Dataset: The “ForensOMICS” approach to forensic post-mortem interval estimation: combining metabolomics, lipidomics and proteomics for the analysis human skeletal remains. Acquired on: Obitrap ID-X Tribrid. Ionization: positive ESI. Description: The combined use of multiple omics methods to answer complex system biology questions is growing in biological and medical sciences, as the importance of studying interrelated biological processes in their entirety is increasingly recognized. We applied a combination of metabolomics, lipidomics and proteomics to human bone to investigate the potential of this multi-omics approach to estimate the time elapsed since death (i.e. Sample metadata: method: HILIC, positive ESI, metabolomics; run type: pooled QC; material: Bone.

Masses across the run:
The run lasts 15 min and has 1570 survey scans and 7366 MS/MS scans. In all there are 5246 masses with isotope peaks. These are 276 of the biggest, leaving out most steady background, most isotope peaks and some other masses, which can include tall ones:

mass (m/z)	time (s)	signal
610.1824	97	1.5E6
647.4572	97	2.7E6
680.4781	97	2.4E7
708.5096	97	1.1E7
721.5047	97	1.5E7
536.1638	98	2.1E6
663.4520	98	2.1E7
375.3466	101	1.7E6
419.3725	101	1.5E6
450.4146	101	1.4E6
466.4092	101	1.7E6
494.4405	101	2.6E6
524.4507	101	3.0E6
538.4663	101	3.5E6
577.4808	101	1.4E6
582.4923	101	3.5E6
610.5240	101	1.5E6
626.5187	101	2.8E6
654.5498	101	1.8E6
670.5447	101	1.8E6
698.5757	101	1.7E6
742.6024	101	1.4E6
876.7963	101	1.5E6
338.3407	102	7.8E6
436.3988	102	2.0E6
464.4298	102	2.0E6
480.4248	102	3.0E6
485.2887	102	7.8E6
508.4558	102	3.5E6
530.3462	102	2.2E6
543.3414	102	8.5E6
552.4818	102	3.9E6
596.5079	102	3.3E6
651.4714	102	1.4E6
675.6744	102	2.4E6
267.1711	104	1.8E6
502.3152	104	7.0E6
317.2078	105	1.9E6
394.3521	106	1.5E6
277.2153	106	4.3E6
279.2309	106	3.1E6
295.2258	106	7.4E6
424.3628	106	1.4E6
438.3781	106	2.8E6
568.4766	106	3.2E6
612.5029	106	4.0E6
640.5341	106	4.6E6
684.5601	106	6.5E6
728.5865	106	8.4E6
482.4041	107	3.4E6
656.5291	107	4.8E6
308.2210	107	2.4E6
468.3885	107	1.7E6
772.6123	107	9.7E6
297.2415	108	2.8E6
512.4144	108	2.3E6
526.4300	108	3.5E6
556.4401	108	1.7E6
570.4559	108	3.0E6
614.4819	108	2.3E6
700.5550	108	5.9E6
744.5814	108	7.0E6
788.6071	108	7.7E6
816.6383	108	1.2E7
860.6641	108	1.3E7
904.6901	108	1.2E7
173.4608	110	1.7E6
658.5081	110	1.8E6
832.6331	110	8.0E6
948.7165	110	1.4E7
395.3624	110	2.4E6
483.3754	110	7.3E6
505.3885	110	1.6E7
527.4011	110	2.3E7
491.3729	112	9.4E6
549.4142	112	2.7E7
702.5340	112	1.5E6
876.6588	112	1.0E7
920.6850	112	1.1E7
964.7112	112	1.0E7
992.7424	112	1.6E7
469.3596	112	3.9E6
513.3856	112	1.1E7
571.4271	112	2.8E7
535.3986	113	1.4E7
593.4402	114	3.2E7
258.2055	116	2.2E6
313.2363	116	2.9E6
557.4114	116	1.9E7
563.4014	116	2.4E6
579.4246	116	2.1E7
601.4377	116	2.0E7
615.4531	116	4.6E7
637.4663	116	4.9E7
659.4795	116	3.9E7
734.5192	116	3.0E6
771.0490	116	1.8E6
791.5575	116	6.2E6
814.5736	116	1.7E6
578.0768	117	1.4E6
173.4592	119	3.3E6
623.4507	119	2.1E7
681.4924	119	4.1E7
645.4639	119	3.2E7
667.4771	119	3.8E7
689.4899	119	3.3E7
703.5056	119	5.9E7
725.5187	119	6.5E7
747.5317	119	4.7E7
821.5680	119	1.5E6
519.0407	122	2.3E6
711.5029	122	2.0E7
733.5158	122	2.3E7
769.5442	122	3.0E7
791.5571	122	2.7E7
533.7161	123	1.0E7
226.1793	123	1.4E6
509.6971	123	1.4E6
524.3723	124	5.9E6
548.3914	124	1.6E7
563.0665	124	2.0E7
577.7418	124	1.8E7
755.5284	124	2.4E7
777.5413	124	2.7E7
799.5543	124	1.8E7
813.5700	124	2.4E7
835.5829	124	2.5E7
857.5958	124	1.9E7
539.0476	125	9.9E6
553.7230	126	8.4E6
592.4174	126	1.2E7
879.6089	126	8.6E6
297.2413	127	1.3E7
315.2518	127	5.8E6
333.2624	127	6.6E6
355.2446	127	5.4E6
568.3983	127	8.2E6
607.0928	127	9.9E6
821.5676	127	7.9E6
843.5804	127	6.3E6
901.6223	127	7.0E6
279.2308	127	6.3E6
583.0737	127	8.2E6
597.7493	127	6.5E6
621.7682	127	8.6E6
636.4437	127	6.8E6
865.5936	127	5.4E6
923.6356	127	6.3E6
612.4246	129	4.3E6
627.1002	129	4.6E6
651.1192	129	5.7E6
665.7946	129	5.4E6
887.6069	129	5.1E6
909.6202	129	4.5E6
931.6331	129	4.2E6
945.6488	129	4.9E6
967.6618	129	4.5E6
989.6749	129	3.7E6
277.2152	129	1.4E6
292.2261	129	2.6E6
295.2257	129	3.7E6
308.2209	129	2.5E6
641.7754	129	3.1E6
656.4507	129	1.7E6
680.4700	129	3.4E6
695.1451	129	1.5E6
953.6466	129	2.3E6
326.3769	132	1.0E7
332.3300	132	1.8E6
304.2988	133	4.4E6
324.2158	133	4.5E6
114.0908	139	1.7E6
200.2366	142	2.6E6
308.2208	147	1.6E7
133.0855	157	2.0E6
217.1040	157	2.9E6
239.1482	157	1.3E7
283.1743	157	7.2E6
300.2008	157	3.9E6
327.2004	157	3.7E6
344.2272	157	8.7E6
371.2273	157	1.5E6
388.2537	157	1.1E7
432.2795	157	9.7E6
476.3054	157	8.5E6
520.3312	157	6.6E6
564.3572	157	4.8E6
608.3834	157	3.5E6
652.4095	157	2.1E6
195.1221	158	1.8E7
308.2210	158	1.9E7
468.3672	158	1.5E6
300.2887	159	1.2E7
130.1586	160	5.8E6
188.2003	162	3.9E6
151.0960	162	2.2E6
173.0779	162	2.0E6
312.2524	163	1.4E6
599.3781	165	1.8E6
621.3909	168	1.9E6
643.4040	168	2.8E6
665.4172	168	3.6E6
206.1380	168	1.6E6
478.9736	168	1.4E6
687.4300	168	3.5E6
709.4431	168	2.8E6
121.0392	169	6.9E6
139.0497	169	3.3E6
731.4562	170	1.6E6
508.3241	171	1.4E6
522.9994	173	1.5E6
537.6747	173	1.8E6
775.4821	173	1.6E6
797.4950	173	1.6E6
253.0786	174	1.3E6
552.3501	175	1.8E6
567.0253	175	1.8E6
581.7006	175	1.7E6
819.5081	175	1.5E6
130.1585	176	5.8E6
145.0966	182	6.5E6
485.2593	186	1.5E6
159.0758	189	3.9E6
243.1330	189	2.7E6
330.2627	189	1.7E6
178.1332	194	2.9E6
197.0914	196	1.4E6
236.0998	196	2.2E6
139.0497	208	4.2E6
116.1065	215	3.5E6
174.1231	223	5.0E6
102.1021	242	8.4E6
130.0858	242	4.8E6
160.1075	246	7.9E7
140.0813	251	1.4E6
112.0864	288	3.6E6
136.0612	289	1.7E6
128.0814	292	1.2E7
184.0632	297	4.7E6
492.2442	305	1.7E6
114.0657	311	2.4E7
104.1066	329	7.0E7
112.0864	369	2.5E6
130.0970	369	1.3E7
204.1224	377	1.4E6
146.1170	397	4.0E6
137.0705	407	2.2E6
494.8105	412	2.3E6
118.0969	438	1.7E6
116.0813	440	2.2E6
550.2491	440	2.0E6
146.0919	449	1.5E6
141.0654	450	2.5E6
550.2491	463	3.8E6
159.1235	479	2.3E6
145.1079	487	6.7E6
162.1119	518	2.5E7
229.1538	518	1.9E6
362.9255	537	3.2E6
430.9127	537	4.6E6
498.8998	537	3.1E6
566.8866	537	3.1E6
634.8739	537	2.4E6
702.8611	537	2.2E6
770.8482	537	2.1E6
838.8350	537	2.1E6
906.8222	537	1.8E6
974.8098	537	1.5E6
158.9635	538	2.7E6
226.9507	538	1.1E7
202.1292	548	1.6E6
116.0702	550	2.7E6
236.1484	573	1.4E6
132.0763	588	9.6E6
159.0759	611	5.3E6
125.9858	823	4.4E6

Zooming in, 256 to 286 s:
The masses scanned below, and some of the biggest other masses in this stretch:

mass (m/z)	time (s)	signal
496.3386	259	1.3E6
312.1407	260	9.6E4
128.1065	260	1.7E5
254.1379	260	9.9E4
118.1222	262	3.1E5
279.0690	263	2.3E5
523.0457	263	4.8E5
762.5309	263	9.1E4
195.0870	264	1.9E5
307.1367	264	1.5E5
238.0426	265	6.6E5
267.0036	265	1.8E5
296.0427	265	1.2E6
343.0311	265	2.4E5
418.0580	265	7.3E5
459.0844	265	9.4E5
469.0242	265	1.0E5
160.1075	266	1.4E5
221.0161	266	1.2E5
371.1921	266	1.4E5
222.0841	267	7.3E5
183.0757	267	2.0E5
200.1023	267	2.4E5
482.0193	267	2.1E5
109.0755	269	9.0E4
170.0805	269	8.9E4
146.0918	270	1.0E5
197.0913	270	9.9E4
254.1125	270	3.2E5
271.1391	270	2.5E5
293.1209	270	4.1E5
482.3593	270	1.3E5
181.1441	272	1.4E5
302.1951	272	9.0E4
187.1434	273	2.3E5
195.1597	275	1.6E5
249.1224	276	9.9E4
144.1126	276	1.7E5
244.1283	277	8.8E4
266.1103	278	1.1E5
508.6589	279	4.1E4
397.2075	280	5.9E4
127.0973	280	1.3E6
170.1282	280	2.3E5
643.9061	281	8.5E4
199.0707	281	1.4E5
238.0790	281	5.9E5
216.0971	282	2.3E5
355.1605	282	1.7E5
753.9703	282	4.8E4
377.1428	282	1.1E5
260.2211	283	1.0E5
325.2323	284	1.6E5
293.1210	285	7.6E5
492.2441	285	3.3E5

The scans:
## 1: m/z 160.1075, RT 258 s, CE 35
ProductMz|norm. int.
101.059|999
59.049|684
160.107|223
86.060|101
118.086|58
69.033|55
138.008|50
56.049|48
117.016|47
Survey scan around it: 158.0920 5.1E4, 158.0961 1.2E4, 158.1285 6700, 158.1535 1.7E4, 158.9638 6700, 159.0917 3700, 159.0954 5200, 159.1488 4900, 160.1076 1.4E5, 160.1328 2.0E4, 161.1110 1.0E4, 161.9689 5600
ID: Ion C6H14N3O2+, likely [M+H]+ of C6H13N3O2; structure open. (p = 1.00). Likely class: Carboxylic acids and derivatives.
Structure candidates for C6H13N3O2 [M+H]+, most likely first:
- 49% Guanidinobutyric acid methyl ester, COC(=O)CCCNC(=N)N
- 51% none of these
Peak formulas, by exact mass:
- m/z 56.049 C3H6N+
- m/z 59.049 C3H7O+
- m/z 69.033 C4H5O+ (loss of C2H9N3O)
- m/z 86.060 C4H8NO+ (loss of C2H6N2O)
- m/z 101.059 C5H9O2+ (loss of CH5N3)
- m/z 118.086 C5H12NO2+ (loss of CH2N2)
- m/z 160.107 precursor

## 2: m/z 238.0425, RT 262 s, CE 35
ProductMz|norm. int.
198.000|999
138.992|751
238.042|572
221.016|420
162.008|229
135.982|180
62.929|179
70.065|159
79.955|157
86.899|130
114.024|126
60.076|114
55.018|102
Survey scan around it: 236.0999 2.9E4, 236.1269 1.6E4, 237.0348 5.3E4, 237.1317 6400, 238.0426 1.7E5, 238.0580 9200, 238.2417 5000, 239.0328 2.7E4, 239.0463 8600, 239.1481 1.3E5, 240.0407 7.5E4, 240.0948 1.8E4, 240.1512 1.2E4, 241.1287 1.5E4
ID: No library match. Formula: undetermined. Neutral losses: NH3 to 221.016.

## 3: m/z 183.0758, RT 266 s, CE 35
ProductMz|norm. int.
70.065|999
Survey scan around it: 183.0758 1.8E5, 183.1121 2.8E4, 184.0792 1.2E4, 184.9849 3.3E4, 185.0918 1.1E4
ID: Ion C8H11N2O3+, likely [M+H]+ of C8H10N2O3; structure open. (p = 0.86).
Peak formulas, by exact mass:
- m/z 70.065 C4H8N+

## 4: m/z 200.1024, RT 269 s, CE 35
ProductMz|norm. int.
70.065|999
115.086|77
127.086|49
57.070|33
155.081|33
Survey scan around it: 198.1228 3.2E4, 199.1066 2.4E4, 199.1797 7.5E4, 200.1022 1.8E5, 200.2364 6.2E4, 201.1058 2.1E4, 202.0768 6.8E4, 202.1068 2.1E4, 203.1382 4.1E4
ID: Elutes with scan 3, and together they fit one molecule, C8H10N2O3, as [M+H]+ there and [M+NH4]+ here. That would make the ion C8H14N3O3+.
Structure candidates for C8H13N3O3 [M+H]+, most likely first:
- 42% 1-(2-formamidoacetyl)pyrrolidine-2-carboxamide, NC(=O)C1CCCN1C(=O)CNC=O
- 58% none of these
Peak formulas, by exact mass:
- m/z 70.065 C4H8N+
- m/z 115.086 C5H11N2O+ (loss of C3H3NO2)
- m/z 127.086 C6H11N2O+ (loss of C2H3NO2)

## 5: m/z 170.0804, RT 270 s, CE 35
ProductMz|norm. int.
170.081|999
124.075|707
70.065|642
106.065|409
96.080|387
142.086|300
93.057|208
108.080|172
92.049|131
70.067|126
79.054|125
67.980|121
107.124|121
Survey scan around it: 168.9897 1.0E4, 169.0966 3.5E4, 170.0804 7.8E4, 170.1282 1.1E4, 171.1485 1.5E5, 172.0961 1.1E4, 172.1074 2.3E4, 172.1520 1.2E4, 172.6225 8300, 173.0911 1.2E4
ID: The ion is C8H12NO3+. (p = 1.00).
Structure candidates for C8H11NO3 [M+H]+, most likely first:
- 13% CC1OC(=O)C2CCCN2C1=O
- 87% none of these
Peak formulas, by exact mass:
- m/z 70.065 C4H8N+
- m/z 79.054 C6H7+ (loss of C2H5NO3)
- m/z 92.049 C6H6N+ (loss of C2H6O3)
- m/z 93.057 C6H7N+•
- m/z 96.080 C6H10N+ (loss of C2H2O3)
- m/z 106.065 C7H8N+ (loss of CH2O2 + H2O)
- m/z 108.080 C7H10N+ (loss of CH2O3)
- m/z 124.075 C7H10NO+ (loss of CH2O2)
- m/z 142.086 C7H12NO2+ (loss of CO)
- m/z 170.081 precursor

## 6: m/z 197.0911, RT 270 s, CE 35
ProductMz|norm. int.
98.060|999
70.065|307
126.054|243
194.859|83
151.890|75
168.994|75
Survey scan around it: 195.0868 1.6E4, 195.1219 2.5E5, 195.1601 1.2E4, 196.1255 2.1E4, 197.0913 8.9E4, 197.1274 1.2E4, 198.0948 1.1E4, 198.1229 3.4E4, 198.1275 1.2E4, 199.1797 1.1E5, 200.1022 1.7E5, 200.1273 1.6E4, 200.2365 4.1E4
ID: The ion is C9H13N2O3+. (p = 0.99).
Structure candidates for C9H14N2O4 [M+H-H2O]+, most likely first:
- 23% 2-[[2-(2-oxopyrrolidin-1-yl)acetyl]amino]propanoic acid, CC(NC(=O)CN1CCCC1=O)C(=O)O
- 77% none of these
Peak formulas, by exact mass:
- m/z 70.065 C4H8N+
- m/z 98.060 C5H8NO+ (loss of C4H5NO2)
- m/z 126.054 C6H8NO2+ (loss of C3H5NO)

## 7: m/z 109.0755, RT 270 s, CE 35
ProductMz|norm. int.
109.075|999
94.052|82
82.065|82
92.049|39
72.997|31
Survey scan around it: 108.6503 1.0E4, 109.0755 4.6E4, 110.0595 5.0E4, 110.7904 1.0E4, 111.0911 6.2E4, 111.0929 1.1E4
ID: [M+H]+ of C6H8N2; best candidate, uncertain: 2-Ethylpyrazine, CCc1cnccn1. (p = 0.60). Likely class: Diazines.
Structure candidates for C6H8N2 [M+H]+, most likely first:
- 60% 2-Ethylpyrazine, CCc1cnccn1
- 6% 3-Amino-4-methylpyridine, Cc1ccncc1N
- 5% 2-amino-4-methylpyridine, Cc1ccnc(N)c1
- 29% none of these
Peak formulas, by exact mass:
- m/z 82.065 C5H8N+ (loss of HCN)
- m/z 92.049 C6H6N+ (loss of NH3)
- m/z 94.052 C5H6N2+•
- m/z 109.075 precursor

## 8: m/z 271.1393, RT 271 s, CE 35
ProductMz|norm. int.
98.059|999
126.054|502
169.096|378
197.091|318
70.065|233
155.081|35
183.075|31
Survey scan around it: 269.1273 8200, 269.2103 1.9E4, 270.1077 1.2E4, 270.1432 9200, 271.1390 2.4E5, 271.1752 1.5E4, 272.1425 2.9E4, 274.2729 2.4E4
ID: Ion C11H19N4O4+, likely [M+H]+ of C11H18N4O4; structure open. (p = 0.99). Likely class: Carboxylic acids and derivatives.
Structure candidates for C11H18N4O4 [M+H]+, most likely first:
- 15% CC(NC(=O)C1CCCN1C=O)C(=O)NCC(N)=O (in silico)
- 85% none of these
Peak formulas, by exact mass:
- m/z 70.065 C4H8N+
- m/z 98.059 C5H8NO+
- m/z 126.054 C6H8NO2+
- m/z 169.096 C8H13N2O2+
- m/z 197.091 C9H13N2O3+ (loss of C2H6N2O)

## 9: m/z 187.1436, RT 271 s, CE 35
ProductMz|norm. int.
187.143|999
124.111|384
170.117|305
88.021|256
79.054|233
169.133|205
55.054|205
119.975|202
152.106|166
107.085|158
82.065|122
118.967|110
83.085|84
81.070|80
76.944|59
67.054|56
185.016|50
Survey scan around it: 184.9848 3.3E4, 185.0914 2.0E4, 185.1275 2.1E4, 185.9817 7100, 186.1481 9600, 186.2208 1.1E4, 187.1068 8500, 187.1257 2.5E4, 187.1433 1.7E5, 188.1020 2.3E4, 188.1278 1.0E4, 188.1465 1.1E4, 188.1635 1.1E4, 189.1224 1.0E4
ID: Ion C9H19N2O2+, likely [M+H]+ of C9H18N2O2; structure open. (p = 0.95).
Structure candidates for C9H18N2O2 [M+H]+, most likely first:
- 12% N=C(N)CCCCCCCC(=O)O (in silico)
- 8% 8-amino-8-imino-2-methyloctanoic acid, CC(CCCCCC(=N)N)C(=O)O
- 6% 2-amino-8-iminononanoic acid, CC(=N)CCCCCC(N)C(=O)O
- 4% 7-amino-2-ethyl-7-iminoheptanoic acid, CCC(CCCCC(=N)N)C(=O)O
- 3% 6-amino-6-imino-2-propylhexanoic acid, CCCC(CCCC(=N)N)C(=O)O
- 67% none of these
Peak formulas, by exact mass:
- m/z 55.054 C4H7+
- m/z 67.054 C5H7+
- m/z 79.054 C6H7+
- m/z 81.070 C6H9+
- m/z 82.065 C5H8N+
- m/z 83.085 C6H11+
- m/z 107.085 C8H11+
- m/z 124.111 C8H14N+ (loss of CH5NO2)
- m/z 152.106 C9H14NO+ (loss of H2O + NH3)
- m/z 169.133 C9H17N2O+ (loss of H2O)
- m/z 170.117 C9H16NO2+ (loss of NH3)
- m/z 187.143 precursor

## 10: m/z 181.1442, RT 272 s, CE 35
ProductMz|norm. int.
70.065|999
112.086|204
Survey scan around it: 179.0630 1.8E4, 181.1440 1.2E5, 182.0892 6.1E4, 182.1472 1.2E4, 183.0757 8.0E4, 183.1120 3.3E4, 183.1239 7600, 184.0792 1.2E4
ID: The ion is C9H17N4+. (p = 0.97).
Peak formulas, by exact mass:
- m/z 70.065 C4H8N+
- m/z 112.086 C5H10N3+ (loss of C4H7N)

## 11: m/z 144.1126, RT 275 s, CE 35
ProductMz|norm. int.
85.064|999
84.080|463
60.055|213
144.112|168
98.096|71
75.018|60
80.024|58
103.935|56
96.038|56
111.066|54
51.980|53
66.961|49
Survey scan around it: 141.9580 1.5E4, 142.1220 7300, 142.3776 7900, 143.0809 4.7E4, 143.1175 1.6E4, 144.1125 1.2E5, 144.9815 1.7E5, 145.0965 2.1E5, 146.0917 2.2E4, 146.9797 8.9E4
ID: Ion C6H14N3O+, likely [M+H]+ of C6H13N3O; structure open. (p = 0.97).
Structure candidates for C6H13N3O [M+H]+, most likely first:
- 28% 2-(4-oxopentyl)guanidine, CC(=O)CCCN=C(N)N
- 72% none of these
Peak formulas, by exact mass:
- m/z 84.080 C5H10N+ (loss of CH4N2O)
- m/z 85.064 C5H9O+ (loss of CH5N3)
- m/z 144.112 precursor

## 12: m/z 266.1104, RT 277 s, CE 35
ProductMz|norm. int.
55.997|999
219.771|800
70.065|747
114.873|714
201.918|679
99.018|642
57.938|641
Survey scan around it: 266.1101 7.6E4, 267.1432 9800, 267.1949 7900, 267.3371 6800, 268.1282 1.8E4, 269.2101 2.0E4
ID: The ion is C10H17N3NaO4+. This ion alone may not settle the call. Some main peaks are unassigned, so the spectrum may be mixed.

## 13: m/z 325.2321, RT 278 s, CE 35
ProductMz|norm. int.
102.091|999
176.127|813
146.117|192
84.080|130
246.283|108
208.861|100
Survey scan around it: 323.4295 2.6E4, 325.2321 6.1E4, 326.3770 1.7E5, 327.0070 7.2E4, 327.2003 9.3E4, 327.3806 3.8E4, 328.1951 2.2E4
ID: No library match. Formula candidates: C14H33N2O6+ 0.21.

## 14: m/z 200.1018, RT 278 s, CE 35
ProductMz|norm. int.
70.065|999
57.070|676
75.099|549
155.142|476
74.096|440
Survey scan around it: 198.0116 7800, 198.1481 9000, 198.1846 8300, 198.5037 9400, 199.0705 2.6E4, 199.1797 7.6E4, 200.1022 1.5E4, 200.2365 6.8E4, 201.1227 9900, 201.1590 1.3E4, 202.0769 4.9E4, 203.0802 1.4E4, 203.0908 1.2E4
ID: This mass peaks at the same time as that of scan 3, and the two masses fit one molecule, C8H10N2O3, as [M+H]+ there and [M+NH4]+ here. The ion is then C8H14N3O3+.
Structure candidates for C8H13N3O3 [M+H]+, most likely first:
- 38% 1-(2-formamidoacetyl)pyrrolidine-2-carboxamide, NC(=O)C1CCCN1C(=O)CNC=O
- 62% none of these
Peak formulas, by exact mass:
- m/z 57.070 C4H9+
- m/z 70.065 C4H8N+
- m/z 74.096 C4H12N+

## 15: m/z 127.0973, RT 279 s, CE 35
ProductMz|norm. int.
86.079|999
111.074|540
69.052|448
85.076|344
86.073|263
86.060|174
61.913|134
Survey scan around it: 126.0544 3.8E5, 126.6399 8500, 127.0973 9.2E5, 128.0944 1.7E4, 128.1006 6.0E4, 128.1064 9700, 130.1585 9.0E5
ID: Ion formula probably C5H11N4+. Some main peaks are unassigned, so the spectrum may be mixed.

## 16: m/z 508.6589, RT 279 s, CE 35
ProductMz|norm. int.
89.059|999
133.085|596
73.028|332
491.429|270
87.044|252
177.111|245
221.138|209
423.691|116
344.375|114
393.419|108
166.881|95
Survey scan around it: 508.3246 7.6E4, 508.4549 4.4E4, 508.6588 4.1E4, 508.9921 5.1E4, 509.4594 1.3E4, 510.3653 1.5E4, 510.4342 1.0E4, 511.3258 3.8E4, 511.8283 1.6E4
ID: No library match. Formula: undetermined. The spectrum may be mixed.

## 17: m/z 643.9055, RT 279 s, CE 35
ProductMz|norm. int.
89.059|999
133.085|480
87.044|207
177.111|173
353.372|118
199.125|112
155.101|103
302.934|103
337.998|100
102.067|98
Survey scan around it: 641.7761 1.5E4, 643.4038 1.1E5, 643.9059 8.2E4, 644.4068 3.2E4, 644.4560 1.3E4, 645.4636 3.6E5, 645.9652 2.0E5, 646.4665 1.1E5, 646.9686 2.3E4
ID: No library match. Formula: undetermined. The spectrum may be mixed.

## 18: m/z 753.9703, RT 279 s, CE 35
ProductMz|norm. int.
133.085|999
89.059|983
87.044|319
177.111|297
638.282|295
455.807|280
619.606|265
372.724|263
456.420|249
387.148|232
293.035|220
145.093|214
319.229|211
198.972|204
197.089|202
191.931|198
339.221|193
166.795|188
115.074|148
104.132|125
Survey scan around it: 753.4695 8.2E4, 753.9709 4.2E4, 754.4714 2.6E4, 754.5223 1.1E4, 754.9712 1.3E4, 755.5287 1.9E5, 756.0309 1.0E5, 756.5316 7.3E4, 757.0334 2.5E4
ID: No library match. Formula: undetermined. The spectrum may be mixed.

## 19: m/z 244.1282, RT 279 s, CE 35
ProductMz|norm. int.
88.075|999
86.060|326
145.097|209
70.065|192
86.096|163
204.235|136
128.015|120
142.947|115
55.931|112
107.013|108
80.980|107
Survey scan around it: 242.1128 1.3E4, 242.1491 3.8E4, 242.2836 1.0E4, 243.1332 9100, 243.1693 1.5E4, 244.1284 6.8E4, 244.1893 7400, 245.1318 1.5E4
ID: The ion is C10H18N3O4+. (p = 0.98).
Structure candidates for C10H17N3O4 [M+H]+, most likely first:
- 14% CC(=O)NCC(=O)NCC(=O)N1CCOCC1 (in silico)
- 86% none of these
Peak formulas, by exact mass:
- m/z 70.065 C4H8N+
- m/z 86.060 C4H8NO+
- m/z 86.096 C5H12N+
- m/z 88.075 C4H10NO+
- m/z 145.097 C6H13N2O2+ (loss of C4H5NO2)

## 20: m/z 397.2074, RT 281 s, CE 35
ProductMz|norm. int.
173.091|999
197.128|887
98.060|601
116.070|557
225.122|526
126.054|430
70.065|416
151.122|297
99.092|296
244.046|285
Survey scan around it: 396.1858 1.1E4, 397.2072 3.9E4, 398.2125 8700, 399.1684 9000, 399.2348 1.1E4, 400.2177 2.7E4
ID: Ion C18H29N4O6+, likely [M+H]+ of C18H28N4O6; structure open. (p = 0.94). Likely class: Polypeptides.
Structure candidates for C18H28N4O6 [M+H]+, most likely first:
- 20% CC(C)C(NC(=O)C1CCCN1C=O)C(=O)NCC(=O)N1CCCC1C(=O)O (in silico)
- 80% none of these
Peak formulas, by exact mass:
- m/z 70.065 C4H8N+
- m/z 98.060 C5H8NO+
- m/z 99.092 C5H11N2+
- m/z 116.070 C5H10NO2+
- m/z 126.054 C6H8NO2+
- m/z 151.122 C9H15N2+
- m/z 173.091 C7H13N2O3+
- m/z 197.128 C10H17N2O2+
- m/z 225.122 C11H17N2O3+

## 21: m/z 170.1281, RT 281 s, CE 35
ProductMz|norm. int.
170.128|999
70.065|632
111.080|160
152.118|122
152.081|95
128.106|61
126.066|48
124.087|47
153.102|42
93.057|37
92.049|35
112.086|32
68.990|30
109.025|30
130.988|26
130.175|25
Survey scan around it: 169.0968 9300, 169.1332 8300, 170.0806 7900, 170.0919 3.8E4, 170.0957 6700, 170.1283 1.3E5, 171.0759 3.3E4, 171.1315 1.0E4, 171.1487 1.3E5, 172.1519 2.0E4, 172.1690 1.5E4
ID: The ion is C8H16N3O+. (p = 0.98).
Peak formulas, by exact mass:
- m/z 70.065 C4H8N+
- m/z 92.049 C6H6N+
- m/z 111.080 C7H11O+ (loss of CH5N3)
- m/z 112.086 C5H10N3+ (loss of C3H6O)
- m/z 124.087 C6H10N3+ (loss of C2H6O)
- m/z 126.066 C5H8N3O+ (loss of C3H8)
- m/z 128.106 C7H14NO+ (loss of CH2N2)
- m/z 152.118 C8H14N3+ (loss of H2O)
- m/z 153.102 C8H13N2O+ (loss of NH3)
- m/z 170.128 precursor

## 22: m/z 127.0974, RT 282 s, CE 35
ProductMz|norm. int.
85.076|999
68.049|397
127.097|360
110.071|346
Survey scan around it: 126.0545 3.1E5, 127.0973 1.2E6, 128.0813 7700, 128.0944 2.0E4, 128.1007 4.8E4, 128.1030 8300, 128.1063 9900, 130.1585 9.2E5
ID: Ion C5H11N4+, likely [M+H]+ of C5H10N4; structure open. (p = 0.87). Likely class: Organonitrogen compounds.
Structure candidates for C5H10N4 [M+H]+, most likely first:
- 49% 2-(3-cyanopropyl)guanidine, N#CCCCN=C(N)N
- 4% 5,6-dihydro-1H-pyridazine-2-carboximidamide, N=C(N)N1C=CCCN1
- 47% none of these
Peak formulas, by exact mass:
- m/z 68.049 C4H6N+ (loss of CH5N3)
- m/z 85.076 C4H9N2+ (loss of CH2N2)
- m/z 110.071 C5H8N3+ (loss of NH3)
- m/z 127.097 precursor

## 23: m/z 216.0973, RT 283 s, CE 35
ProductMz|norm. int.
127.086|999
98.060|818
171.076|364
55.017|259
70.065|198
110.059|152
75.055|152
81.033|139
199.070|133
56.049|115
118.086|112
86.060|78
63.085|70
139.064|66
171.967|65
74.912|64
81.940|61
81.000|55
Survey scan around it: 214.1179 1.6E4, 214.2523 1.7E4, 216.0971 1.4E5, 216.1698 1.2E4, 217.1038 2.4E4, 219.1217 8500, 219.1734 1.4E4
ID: Ion C8H14N3O4+, likely [M+H]+ of C8H13N3O4; structure open. (p = 0.86).
Peak formulas, by exact mass:
- m/z 55.017 C3H3O+
- m/z 56.049 C3H6N+
- m/z 70.065 C4H8N+
- m/z 75.055 C2H7N2O+
- m/z 81.033 C5H5O+
- m/z 86.060 C4H8NO+
- m/z 98.060 C5H8NO+
- m/z 110.059 C6H8NO+
- m/z 118.086 C5H12NO2+ (loss of C3H2N2O2)
- m/z 127.086 C6H11N2O+ (loss of C2H3NO3)
- m/z 171.076 C7H11N2O3+ (loss of CH3NO)
- m/z 199.070 C8H11N2O4+ (loss of NH3)

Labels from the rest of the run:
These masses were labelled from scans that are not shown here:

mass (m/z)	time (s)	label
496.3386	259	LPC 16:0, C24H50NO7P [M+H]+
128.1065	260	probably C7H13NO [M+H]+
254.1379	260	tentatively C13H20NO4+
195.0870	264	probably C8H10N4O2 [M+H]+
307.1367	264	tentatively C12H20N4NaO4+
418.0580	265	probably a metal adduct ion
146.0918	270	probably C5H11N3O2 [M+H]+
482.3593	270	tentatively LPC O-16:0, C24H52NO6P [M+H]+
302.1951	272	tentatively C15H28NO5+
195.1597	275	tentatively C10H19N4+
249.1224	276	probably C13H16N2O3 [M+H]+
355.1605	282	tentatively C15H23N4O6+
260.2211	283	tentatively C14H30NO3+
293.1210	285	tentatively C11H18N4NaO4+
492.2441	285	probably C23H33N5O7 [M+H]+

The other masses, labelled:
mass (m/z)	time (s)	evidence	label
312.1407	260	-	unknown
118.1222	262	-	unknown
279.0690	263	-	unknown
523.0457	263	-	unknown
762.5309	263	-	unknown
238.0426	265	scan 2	unknown
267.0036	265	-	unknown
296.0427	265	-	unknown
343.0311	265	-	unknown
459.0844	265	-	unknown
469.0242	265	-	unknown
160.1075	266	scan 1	probably C6H13N3O2 [M+H]+
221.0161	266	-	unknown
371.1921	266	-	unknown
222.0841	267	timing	probably [M+Na]+ of the molecule that gives 200.1023 (C8H13N3O3)
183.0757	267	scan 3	probably C8H10N2O3 [M+H]+
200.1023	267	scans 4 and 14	probably C8H13N3O3 [M+H]+
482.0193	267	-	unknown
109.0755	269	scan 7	tentatively 2-Ethylpyrazine, C6H8N2 [M+H]+
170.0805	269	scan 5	C8H12NO3+
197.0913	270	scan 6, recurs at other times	C9H13N2O3+ (perhaps background, or a peak's tail)
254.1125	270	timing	probably [M+H-NH3]+ of the molecule that gives 271.1391 (C11H18N4O4)
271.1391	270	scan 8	probably C11H18N4O4 [M+H]+
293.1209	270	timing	probably [M+Na]+ of the molecule that gives 271.1391 (C11H18N4O4)
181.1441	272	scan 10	C9H17N4+
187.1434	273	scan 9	probably C9H18N2O2 [M+H]+
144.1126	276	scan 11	probably C6H13N3O [M+H]+
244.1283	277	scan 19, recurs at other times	C10H18N3O4+ (perhaps background, or a peak's tail)
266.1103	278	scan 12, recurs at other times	probably C10H17N3NaO4+ (the spectrum may be mixed) (perhaps background, or a peak's tail)
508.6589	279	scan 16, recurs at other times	unknown (perhaps background, or a peak's tail)
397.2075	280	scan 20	probably C18H28N4O6 [M+H]+
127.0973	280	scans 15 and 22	probably C5H10N4 [M+H]+
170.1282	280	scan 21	C8H16N3O+
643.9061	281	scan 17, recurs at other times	unknown (perhaps background, or a peak's tail)
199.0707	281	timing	probably [M+H-NH3]+ of the molecule that gives 216.0971 (C8H13N3O4)
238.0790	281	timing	probably [M+Na]+ of the molecule that gives 216.0971 (C8H13N3O4)
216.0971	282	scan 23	probably C8H13N3O4 [M+H]+
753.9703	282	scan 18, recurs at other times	unknown (perhaps background, or a peak's tail)
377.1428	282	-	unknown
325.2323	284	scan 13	unknown

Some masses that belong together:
- At 267 s, 2 masses probably come from one molecule, C8H13N3O3: 200.1023 [M+H]+ and 222.0841 [M+Na]+.
- At 270 s, 3 masses probably come from one molecule, C11H18N4O4: 271.1391 [M+H]+, 293.1209 [M+Na]+ and 254.1125 [M+H-NH3]+.
- At 282 s, 3 masses probably come from one molecule, C8H13N3O4: 216.0971 [M+H]+, 238.0790 [M+Na]+ and 199.0707 [M+H-NH3]+.